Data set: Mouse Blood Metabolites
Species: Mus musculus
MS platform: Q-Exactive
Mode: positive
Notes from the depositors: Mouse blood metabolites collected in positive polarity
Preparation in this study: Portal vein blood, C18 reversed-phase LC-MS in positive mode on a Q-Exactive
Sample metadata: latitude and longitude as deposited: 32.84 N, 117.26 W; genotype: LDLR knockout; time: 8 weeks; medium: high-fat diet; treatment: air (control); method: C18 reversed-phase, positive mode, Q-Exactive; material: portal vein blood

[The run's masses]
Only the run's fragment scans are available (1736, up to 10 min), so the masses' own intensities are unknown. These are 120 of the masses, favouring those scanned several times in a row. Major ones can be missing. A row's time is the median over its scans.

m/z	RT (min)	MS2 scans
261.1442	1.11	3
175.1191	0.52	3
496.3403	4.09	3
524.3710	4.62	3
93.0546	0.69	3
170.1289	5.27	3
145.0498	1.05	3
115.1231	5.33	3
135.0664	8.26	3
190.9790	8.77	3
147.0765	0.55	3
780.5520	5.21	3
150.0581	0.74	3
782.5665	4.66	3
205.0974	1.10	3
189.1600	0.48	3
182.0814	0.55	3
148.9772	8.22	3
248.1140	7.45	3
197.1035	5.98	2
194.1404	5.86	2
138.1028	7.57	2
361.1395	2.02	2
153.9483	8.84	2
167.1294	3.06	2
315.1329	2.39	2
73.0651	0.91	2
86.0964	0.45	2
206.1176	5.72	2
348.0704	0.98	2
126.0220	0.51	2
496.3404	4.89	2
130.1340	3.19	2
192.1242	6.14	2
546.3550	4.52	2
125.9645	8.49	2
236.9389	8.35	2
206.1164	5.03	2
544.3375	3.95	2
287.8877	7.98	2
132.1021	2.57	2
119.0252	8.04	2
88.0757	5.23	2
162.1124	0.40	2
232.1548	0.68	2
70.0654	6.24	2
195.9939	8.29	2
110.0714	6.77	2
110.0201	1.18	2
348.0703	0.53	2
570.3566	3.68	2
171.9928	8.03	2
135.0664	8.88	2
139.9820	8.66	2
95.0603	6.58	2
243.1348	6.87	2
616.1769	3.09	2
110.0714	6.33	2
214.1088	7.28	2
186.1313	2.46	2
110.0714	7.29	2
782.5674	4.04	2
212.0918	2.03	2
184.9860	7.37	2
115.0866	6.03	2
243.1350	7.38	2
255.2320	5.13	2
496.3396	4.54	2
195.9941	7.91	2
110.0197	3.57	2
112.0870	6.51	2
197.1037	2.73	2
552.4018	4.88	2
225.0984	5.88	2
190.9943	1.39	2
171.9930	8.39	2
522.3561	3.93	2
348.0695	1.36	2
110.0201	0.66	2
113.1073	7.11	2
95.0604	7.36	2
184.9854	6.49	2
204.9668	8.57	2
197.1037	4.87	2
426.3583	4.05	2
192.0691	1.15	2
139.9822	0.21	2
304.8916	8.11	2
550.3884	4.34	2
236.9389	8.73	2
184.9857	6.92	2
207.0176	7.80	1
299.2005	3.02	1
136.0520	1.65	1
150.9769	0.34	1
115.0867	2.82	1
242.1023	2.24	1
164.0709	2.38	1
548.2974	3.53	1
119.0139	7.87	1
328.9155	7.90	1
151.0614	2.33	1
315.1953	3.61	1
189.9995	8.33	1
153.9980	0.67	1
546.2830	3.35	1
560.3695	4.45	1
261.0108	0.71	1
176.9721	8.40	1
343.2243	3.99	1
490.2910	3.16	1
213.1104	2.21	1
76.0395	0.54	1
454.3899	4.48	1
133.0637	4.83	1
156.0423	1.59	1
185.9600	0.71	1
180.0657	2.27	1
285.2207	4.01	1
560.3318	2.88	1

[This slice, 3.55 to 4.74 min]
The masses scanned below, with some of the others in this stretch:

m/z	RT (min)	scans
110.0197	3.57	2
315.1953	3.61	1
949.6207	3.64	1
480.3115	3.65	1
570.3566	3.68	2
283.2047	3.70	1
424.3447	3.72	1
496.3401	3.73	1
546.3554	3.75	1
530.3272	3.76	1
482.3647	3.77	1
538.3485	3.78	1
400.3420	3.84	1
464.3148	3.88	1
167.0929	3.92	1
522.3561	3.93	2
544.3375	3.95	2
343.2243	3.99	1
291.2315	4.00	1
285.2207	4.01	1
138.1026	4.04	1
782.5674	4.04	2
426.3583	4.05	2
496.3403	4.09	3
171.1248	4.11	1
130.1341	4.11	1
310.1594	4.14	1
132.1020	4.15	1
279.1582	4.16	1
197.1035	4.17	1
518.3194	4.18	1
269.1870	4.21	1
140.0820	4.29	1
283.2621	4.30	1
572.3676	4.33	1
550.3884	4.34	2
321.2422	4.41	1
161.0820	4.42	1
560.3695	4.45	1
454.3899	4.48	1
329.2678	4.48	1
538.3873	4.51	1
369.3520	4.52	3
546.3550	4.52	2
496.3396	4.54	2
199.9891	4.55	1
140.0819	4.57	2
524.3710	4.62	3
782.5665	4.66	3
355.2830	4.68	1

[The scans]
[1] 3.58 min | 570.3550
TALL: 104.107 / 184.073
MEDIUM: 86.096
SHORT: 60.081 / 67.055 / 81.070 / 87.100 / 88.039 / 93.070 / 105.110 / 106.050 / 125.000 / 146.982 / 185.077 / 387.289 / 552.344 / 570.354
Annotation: Ion C30H53NO7P+, likely [M+H]+ of C30H52NO7P; structure open. Class: Glycerophospholipids.
Annotated peaks: m/z 570.354 C30H53NO7P+ precursor | m/z 184.073 C5H15NO4P+ | m/z 125.000 C2H6O4P+ | m/z 104.107 C5H14NO+ | m/z 86.096 C5H12N+ | m/z 60.081 C3H10N+

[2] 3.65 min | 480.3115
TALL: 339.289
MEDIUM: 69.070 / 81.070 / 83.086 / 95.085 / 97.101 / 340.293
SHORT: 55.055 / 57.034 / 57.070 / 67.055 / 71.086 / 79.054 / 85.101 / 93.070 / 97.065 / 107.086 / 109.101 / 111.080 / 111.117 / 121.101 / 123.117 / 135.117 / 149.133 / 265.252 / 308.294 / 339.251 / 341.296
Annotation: Ion formula C23H47NO7P+; adduct and structure open. Class: Glycerophospholipids.
Annotated peaks: m/z 339.289 C21H39O3+ | m/z 339.251 C20H35O4+ | m/z 135.117 C10H15+ | m/z 121.101 C9H13+ | m/z 109.101 C8H13+ | m/z 97.101 C7H13+ | m/z 95.085 C7H11+ | m/z 83.086 C6H11+ | m/z 81.070 C6H9+ | m/z 71.086 C5H11+ | m/z 69.070 C5H9+ | m/z 67.055 C5H7+ | m/z 57.070 C4H9+ | m/z 57.034 C3H5O+ | m/z 55.055 C4H7+

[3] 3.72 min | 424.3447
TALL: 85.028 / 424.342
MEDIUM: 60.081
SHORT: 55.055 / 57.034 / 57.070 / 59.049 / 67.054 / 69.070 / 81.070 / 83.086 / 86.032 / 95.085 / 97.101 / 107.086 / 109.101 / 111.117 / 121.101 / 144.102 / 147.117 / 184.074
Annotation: Ion formula C25H46NO4+; adduct and structure open. Class: Fatty Acyls.
Annotated peaks: m/z 424.342 C25H46NO4+ precursor | m/z 85.028 C4H5O2+ | m/z 83.086 C6H11+ | m/z 69.070 C5H9+ | m/z 60.081 C3H10N+

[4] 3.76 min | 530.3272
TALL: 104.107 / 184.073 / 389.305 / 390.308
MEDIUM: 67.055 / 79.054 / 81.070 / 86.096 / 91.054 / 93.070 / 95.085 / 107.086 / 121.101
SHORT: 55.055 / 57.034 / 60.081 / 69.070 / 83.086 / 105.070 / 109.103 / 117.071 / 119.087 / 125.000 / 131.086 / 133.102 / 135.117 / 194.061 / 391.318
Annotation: Ion formula C27H49NO7P+; adduct and structure open. Class: Glycerophospholipids.
Annotated peaks: m/z 389.305 C25H41O3+ | m/z 184.073 C5H15NO4P+ | m/z 135.117 C10H15+ | m/z 133.102 C10H13+ | m/z 125.000 C2H6O4P+ | m/z 121.101 C9H13+ | m/z 109.103 C8H13+ | m/z 107.086 C8H11+ | m/z 105.070 C8H9+ | m/z 104.107 C5H14NO+ | m/z 95.085 C7H11+ | m/z 93.070 C7H9+ | m/z 91.054 C7H7+ | m/z 86.096 C5H12N+ | m/z 83.086 C6H11+ | m/z 81.070 C6H9+ | m/z 79.054 C6H7+ | m/z 69.070 C5H9+ | m/z 67.055 C5H7+ | m/z 57.034 C3H5O+ | m/z 55.055 C4H7+

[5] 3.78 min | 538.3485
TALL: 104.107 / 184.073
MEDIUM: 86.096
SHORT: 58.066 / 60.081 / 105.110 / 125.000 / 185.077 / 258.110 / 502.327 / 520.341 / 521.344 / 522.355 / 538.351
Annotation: [M+H]+ of LPC 18:1;O, C26H52NO8P.
Annotated peaks: m/z 538.351 C26H53NO8P+ precursor | m/z 520.341 C26H51NO7P+ (loss of H2O) | m/z 184.073 C5H15NO4P+ | m/z 125.000 C2H6O4P+ | m/z 104.107 C5H14NO+ | m/z 86.096 C5H12N+ | m/z 60.081 C3H10N+

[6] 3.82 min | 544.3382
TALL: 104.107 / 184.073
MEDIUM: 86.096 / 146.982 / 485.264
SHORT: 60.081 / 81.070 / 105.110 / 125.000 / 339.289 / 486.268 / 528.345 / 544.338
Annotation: Ion C26H52NNaO7P+, likely [M+Na]+ of C26H52NO7P; structure open. Class: Glycerophospholipids.
Annotated peaks: m/z 544.338 C26H52NNaO7P+ precursor | m/z 485.264 C23H43NaO7P+ (loss of C3H9N) | m/z 146.982 C2H5NaO4P+ | m/z 104.107 C5H14NO+ | m/z 86.096 C5H12N+

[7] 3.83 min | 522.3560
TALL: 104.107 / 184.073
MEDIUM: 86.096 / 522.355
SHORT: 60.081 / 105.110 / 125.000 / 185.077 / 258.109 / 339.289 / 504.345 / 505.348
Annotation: Appears at about the same time as scan 6, and the two masses fit one molecule, C26H52NO7P, as [M+Na]+ there and [M+H]+ here. Level 3: LPC 18:1 | C26H52NO7P | [M+H]+.
Annotated peaks: m/z 522.355 C26H53NO7P+ precursor | m/z 504.345 C26H51NO6P+ (loss of H2O) | m/z 184.073 C5H15NO4P+ | m/z 125.000 C2H6O4P+ | m/z 104.107 C5H14NO+ | m/z 86.096 C5H12N+ | m/z 60.081 C3H10N+

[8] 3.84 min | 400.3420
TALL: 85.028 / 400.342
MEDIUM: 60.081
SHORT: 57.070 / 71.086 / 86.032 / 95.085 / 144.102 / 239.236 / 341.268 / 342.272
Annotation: Ion formula C23H46NO4+; adduct and structure open. Class: Fatty Acyls.
Annotated peaks: m/z 400.342 C23H46NO4+ precursor | m/z 341.268 C20H37O4+ (loss of C3H9N) | m/z 85.028 C4H5O2+ | m/z 60.081 C3H10N+

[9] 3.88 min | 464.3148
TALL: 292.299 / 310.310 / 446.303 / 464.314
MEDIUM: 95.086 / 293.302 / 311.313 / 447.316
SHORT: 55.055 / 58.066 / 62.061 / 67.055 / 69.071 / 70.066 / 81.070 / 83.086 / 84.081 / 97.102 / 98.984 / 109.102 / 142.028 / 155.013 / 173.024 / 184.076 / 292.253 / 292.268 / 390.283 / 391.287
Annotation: Ion C23H47NO6P+, likely [M+H]+ of C23H46NO6P; structure open. Class: Glycerophospholipids.
Annotated peaks: m/z 464.314 C23H47NO6P+ precursor | m/z 446.303 C23H45NO5P+ (loss of H2O) | m/z 310.310 C20H40NO+ | m/z 292.299 C20H38N+ | m/z 109.102 C8H13+ | m/z 98.984 H4O4P+ | m/z 97.102 C7H13+ | m/z 95.086 C7H11+ | m/z 84.081 C5H10N+ | m/z 83.086 C6H11+ | m/z 81.070 C6H9+ | m/z 70.066 C4H8N+ | m/z 69.071 C5H9+ | m/z 67.055 C5H7+ | m/z 62.061 C2H8NO+ | m/z 55.055 C4H7+
Possible structures for C23H46NO6P [M+H]+ (probability): CCCCCC=CCC=CCCCCCCCCNCCOP(=O)(O)OCC(O)CO (in silico), p=0.13 | something else, p=0.87

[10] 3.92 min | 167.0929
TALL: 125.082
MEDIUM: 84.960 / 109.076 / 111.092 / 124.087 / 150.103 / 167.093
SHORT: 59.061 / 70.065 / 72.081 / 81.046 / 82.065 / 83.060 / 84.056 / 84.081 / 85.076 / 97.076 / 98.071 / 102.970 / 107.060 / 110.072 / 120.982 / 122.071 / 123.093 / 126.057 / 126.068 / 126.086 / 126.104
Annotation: Ion C7H11N4O+, likely [M+H]+ of C7H10N4O; structure open.
Annotated peaks: m/z 167.093 C7H11N4O+ precursor | m/z 125.082 C5H9N4+ (loss of C2H2O) | m/z 124.087 C6H10N3+ (loss of HNCO) | m/z 111.092 C6H11N2+ (loss of CN2O) | m/z 109.076 C6H9N2+ (loss of CH2N2O) | m/z 97.076 C5H9N2+ (loss of C2H2N2O) | m/z 84.081 C5H10N+ (loss of C2HN3O) | m/z 83.060 C4H7N2+ (loss of C3H4N2O) | m/z 72.081 C4H10N+ (loss of C3HN3O) | m/z 59.061 C2H7N2+
Possible structures for C7H10N4O [M+H]+ (probability): CC(=O)Nc1nnc(C)c(C)n1 (in silico), p=0.07 | CC(=O)Nc1nc(C)nc(C)n1 (in silico), p=0.04 | something else, p=0.89

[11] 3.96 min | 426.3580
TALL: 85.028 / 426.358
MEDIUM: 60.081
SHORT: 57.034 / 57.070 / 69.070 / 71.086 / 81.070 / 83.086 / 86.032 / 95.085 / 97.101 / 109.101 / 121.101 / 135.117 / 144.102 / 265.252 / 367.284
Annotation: Ion formula C25H48NO4+; adduct and structure open. Class: Fatty Acyls.
Annotated peaks: m/z 426.358 C25H48NO4+ precursor | m/z 85.028 C4H5O2+ | m/z 60.081 C3H10N+

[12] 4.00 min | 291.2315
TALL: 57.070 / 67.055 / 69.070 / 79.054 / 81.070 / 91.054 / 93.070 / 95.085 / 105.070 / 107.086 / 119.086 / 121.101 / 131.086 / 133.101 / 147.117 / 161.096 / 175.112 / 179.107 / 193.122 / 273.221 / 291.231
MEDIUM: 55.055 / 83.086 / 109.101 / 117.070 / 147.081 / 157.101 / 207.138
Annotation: Ion formula C19H31O2+; adduct and structure open.
Annotated peaks: m/z 291.231 C19H31O2+ precursor | m/z 273.221 C19H29O+ (loss of H2O) | m/z 207.138 C13H19O2+ (loss of C6H12) | m/z 193.122 C12H17O2+ (loss of C7H14) | m/z 179.107 C11H15O2+ | m/z 175.112 C12H15O+ | m/z 161.096 C11H13O+ | m/z 157.101 C12H13+ | m/z 147.117 C11H15+ | m/z 147.081 C10H11O+ | m/z 133.101 C10H13+ | m/z 131.086 C10H11+ | m/z 121.101 C9H13+ | m/z 119.086 C9H11+ | m/z 117.070 C9H9+ | m/z 109.101 C8H13+ | m/z 107.086 C8H11+ | m/z 105.070 C8H9+ | m/z 95.085 C7H11+ | m/z 93.070 C7H9+ | m/z 91.054 C7H7+ | m/z 83.086 C6H11+ | m/z 81.070 C6H9+ | m/z 79.054 C6H7+ | m/z 69.070 C5H9+ | m/z 67.055 C5H7+ | m/z 57.070 C4H9+ | m/z 55.055 C4H7+

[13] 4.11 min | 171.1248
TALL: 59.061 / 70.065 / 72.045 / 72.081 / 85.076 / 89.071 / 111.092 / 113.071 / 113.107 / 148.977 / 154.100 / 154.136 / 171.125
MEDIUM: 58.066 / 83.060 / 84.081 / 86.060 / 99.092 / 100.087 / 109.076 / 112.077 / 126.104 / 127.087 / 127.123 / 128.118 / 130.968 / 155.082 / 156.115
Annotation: Ion C7H15N4O+, likely [M+H]+ of C7H14N4O; structure open.
Annotated peaks: m/z 171.125 C7H15N4O+ precursor | m/z 128.118 C6H14N3+ (loss of HNCO) | m/z 127.087 C6H11N2O+ (loss of CH4N2) | m/z 113.107 C6H13N2+ (loss of CH2N2O) | m/z 113.071 C5H9N2O+ (loss of C2H6N2) | m/z 112.077 C6H10NO+ (loss of CH5N3) | m/z 111.092 C6H11N2+ (loss of CH4N2O) | m/z 109.076 C6H9N2+ (loss of CH6N2O) | m/z 100.087 C4H10N3+ (loss of C3H5NO) | m/z 99.092 C5H11N2+ (loss of C2H4N2O) | m/z 89.071 C3H9N2O+ (loss of C4H6N2) | m/z 86.060 C4H8NO+ (loss of C3H7N3) | m/z 85.076 C4H9N2+ (loss of C3H6N2O) | m/z 84.081 C5H10N+ (loss of C2H5N3O) | m/z 83.060 C4H7N2+ (loss of C3H8N2O) | m/z 72.081 C4H10N+ (loss of C3H5N3O) | m/z 72.045 C3H6NO+ (loss of C4H9N3) | m/z 70.065 C4H8N+ | m/z 59.061 C2H7N2+ | m/z 58.066 C3H8N+

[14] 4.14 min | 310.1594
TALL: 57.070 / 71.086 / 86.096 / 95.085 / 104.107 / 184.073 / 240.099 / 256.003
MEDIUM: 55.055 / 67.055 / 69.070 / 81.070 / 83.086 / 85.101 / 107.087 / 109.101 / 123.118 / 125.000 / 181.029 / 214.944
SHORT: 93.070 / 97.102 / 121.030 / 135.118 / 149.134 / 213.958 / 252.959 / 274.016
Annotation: By mass alone: 109.101 C8H13+, 107.087 C8H11+, 104.107 C5H14NO+, 97.102 C7H13+, 95.085 C7H11+, 93.070 C7H9+, 86.096 C5H12N+, 85.101 C6H13+, 83.086 C6H11+, 81.070 C6H9+, 71.086 C5H11+, 69.070 C5H9+, 67.055 C5H7+, 57.070 C4H9+, 55.055 C4H7+. Often a marker: 104.107 (choline); isomers are possible. No confident formula. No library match.

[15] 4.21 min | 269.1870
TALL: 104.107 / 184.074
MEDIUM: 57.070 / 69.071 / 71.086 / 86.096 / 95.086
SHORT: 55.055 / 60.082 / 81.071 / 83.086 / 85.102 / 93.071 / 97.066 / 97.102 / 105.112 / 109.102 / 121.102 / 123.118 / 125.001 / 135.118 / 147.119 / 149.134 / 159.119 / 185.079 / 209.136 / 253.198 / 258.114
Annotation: By mass alone: 104.107 C5H14NO+, 95.086 C7H11+, 86.096 C5H12N+, 85.102 C6H13+, 83.086 C6H11+, 81.071 C6H9+, 71.086 C5H11+, 69.071 C5H9+, 57.070 C4H9+. Often a marker: 104.107 (choline); isomers are possible. No confident formula. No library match.

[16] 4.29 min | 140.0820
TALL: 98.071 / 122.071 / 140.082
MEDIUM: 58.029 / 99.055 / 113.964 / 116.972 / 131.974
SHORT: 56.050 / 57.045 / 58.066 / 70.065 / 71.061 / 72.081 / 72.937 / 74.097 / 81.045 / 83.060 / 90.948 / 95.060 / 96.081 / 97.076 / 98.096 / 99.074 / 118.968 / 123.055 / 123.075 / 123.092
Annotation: Ion C6H10N3O+, likely [M+H]+ of C6H9N3O; structure open.
Annotated peaks: m/z 140.082 C6H10N3O+ precursor | m/z 122.071 C6H8N3+ (loss of H2O) | m/z 99.055 C4H7N2O+ (loss of C2H3N) | m/z 98.071 C4H8N3+ (loss of C2H2O) | m/z 97.076 C5H9N2+ (loss of HNCO) | m/z 72.081 C4H10N+ (loss of C2N2O) | m/z 58.029 C2H4NO+ (loss of C4H6N2) | m/z 57.045 C2H5N2+ (loss of C4H5NO)

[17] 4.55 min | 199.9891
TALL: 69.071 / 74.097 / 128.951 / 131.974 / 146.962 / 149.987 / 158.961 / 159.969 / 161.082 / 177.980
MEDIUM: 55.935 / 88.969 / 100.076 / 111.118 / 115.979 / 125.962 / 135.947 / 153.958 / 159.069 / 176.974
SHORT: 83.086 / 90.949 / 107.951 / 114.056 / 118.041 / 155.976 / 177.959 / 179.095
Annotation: Likely inorganic or metal-containing ion.

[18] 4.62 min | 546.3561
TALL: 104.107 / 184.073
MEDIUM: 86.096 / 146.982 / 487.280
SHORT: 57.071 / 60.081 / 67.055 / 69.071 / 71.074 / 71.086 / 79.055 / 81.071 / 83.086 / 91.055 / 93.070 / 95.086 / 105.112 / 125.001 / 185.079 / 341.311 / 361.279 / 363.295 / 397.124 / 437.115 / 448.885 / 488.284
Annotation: C26H54NO7P, [M+Na]+: LPC 18:0 or an isomer (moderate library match). Belongs to lysophosphatidylcholine.
Annotated peaks: m/z 487.280 C23H45NaO7P+ (loss of C3H9N) | m/z 146.982 C2H5NaO4P+ | m/z 104.107 C5H14NO+ | m/z 95.086 C7H11+ | m/z 86.096 C5H12N+ | m/z 83.086 C6H11+ | m/z 81.071 C6H9+ | m/z 71.086 C5H11+ | m/z 60.081 C3H10N+ | m/z 57.071 C4H9+

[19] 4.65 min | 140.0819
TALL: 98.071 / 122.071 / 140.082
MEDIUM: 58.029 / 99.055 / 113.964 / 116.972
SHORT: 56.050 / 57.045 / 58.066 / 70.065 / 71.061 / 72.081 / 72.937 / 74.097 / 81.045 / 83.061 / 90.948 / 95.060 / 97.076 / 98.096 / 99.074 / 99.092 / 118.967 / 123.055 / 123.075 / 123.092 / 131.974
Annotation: Ion formula C6H10N3O+; adduct and structure open.
Annotated peaks: m/z 140.082 C6H10N3O+ precursor | m/z 122.071 C6H8N3+ (loss of H2O) | m/z 99.055 C4H7N2O+ (loss of C2H3N) | m/z 98.071 C4H8N3+ (loss of C2H2O) | m/z 97.076 C5H9N2+ (loss of HNCO) | m/z 58.029 C2H4NO+ (loss of C4H6N2) | m/z 57.045 C2H5N2+ (loss of C4H5NO)

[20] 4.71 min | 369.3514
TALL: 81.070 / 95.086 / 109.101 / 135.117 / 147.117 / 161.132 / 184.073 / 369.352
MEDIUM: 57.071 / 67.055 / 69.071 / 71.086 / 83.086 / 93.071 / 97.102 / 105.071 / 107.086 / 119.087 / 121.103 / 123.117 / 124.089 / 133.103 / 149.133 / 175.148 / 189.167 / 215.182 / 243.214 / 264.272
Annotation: Precursor ion composition C27H45+; no structure assigned.
Annotated peaks: m/z 369.352 C27H45+ precursor | m/z 175.148 C13H19+ | m/z 161.132 C12H17+ | m/z 149.133 C11H17+ | m/z 147.117 C11H15+ | m/z 135.117 C10H15+ | m/z 123.117 C9H15+ | m/z 121.103 C9H13+ | m/z 109.101 C8H13+ | m/z 107.086 C8H11+ | m/z 105.071 C8H9+ | m/z 97.102 C7H13+ | m/z 95.086 C7H11+ | m/z 93.071 C7H9+ | m/z 83.086 C6H11+ | m/z 81.070 C6H9+ | m/z 71.086 C5H11+ | m/z 69.071 C5H9+ | m/z 67.055 C5H7+ | m/z 57.071 C4H9+

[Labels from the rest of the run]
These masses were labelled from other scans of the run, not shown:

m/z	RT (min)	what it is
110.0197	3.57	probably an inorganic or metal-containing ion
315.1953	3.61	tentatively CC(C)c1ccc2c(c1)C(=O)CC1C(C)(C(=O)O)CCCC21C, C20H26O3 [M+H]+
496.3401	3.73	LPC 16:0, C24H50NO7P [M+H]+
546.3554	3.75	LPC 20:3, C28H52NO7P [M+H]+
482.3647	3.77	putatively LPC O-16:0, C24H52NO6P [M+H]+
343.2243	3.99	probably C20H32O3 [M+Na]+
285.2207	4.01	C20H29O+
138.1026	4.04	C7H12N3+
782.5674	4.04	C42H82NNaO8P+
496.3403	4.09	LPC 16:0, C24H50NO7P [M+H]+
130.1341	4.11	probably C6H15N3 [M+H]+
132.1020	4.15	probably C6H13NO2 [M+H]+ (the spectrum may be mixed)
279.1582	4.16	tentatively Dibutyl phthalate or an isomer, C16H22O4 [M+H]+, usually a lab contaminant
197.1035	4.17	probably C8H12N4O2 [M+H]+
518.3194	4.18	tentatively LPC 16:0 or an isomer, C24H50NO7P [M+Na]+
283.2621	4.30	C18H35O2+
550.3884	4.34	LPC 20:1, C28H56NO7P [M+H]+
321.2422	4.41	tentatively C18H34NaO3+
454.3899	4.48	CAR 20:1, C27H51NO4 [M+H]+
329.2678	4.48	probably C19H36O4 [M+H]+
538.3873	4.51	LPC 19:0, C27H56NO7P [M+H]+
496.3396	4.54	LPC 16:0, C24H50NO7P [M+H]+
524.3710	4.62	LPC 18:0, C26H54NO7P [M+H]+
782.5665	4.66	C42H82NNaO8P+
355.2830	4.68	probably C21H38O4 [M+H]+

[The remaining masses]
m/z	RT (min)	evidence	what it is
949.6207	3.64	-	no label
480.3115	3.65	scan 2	C23H47NO7P+
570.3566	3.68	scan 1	probably C30H52NO7P [M+H]+
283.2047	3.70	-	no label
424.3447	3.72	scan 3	C25H46NO4+
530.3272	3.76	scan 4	C27H49NO7P+
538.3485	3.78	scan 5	LPC 18:1;O, C26H52NO8P [M+H]+
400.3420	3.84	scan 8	C23H46NO4+
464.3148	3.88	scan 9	probably C23H46NO6P [M+H]+
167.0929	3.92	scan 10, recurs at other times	probably C7H10N4O [M+H]+ (perhaps background, or a peak's tail)
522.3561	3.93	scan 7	LPC 18:1, C26H52NO7P [M+H]+
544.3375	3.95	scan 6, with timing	probably [M+Na]+ of the molecule that gives 522.3561 (LPC 18:1)
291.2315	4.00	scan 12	C19H31O2+
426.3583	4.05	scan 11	C25H48NO4+
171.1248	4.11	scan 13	probably C7H14N4O [M+H]+
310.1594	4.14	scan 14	no label
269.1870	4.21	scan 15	no label
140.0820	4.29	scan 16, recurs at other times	probably C6H9N3O [M+H]+ (perhaps background, or a peak's tail)
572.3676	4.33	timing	probably [M+Na]+ of the molecule that gives 550.3884 (LPC 20:1)
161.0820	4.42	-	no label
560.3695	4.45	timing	probably [M+Na]+ of the molecule that gives 538.3873 (LPC 19:0)
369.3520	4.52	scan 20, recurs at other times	C27H45+ (perhaps background, or a peak's tail)
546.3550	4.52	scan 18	tentatively LPC 18:0 or an isomer, C26H54NO7P [M+Na]+
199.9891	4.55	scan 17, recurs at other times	probably an inorganic or metal-containing ion (perhaps background, or a peak's tail)
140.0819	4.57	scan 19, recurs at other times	C6H10N3O+ (perhaps background, or a peak's tail)

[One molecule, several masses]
- At 3.93 min, 2 masses probably come from one molecule, LPC 18:1 (C26H52NO7P): 522.3561 [M+H]+ and 544.3375 [M+Na]+.
- At 4.34 min, 2 masses probably come from one molecule, LPC 20:1 (C28H56NO7P): 550.3884 [M+H]+ and 572.3676 [M+Na]+.
- At 4.51 min, 2 masses probably come from one molecule, LPC 19:0 (C27H56NO7P): 538.3873 [M+H]+ and 560.3695 [M+Na]+.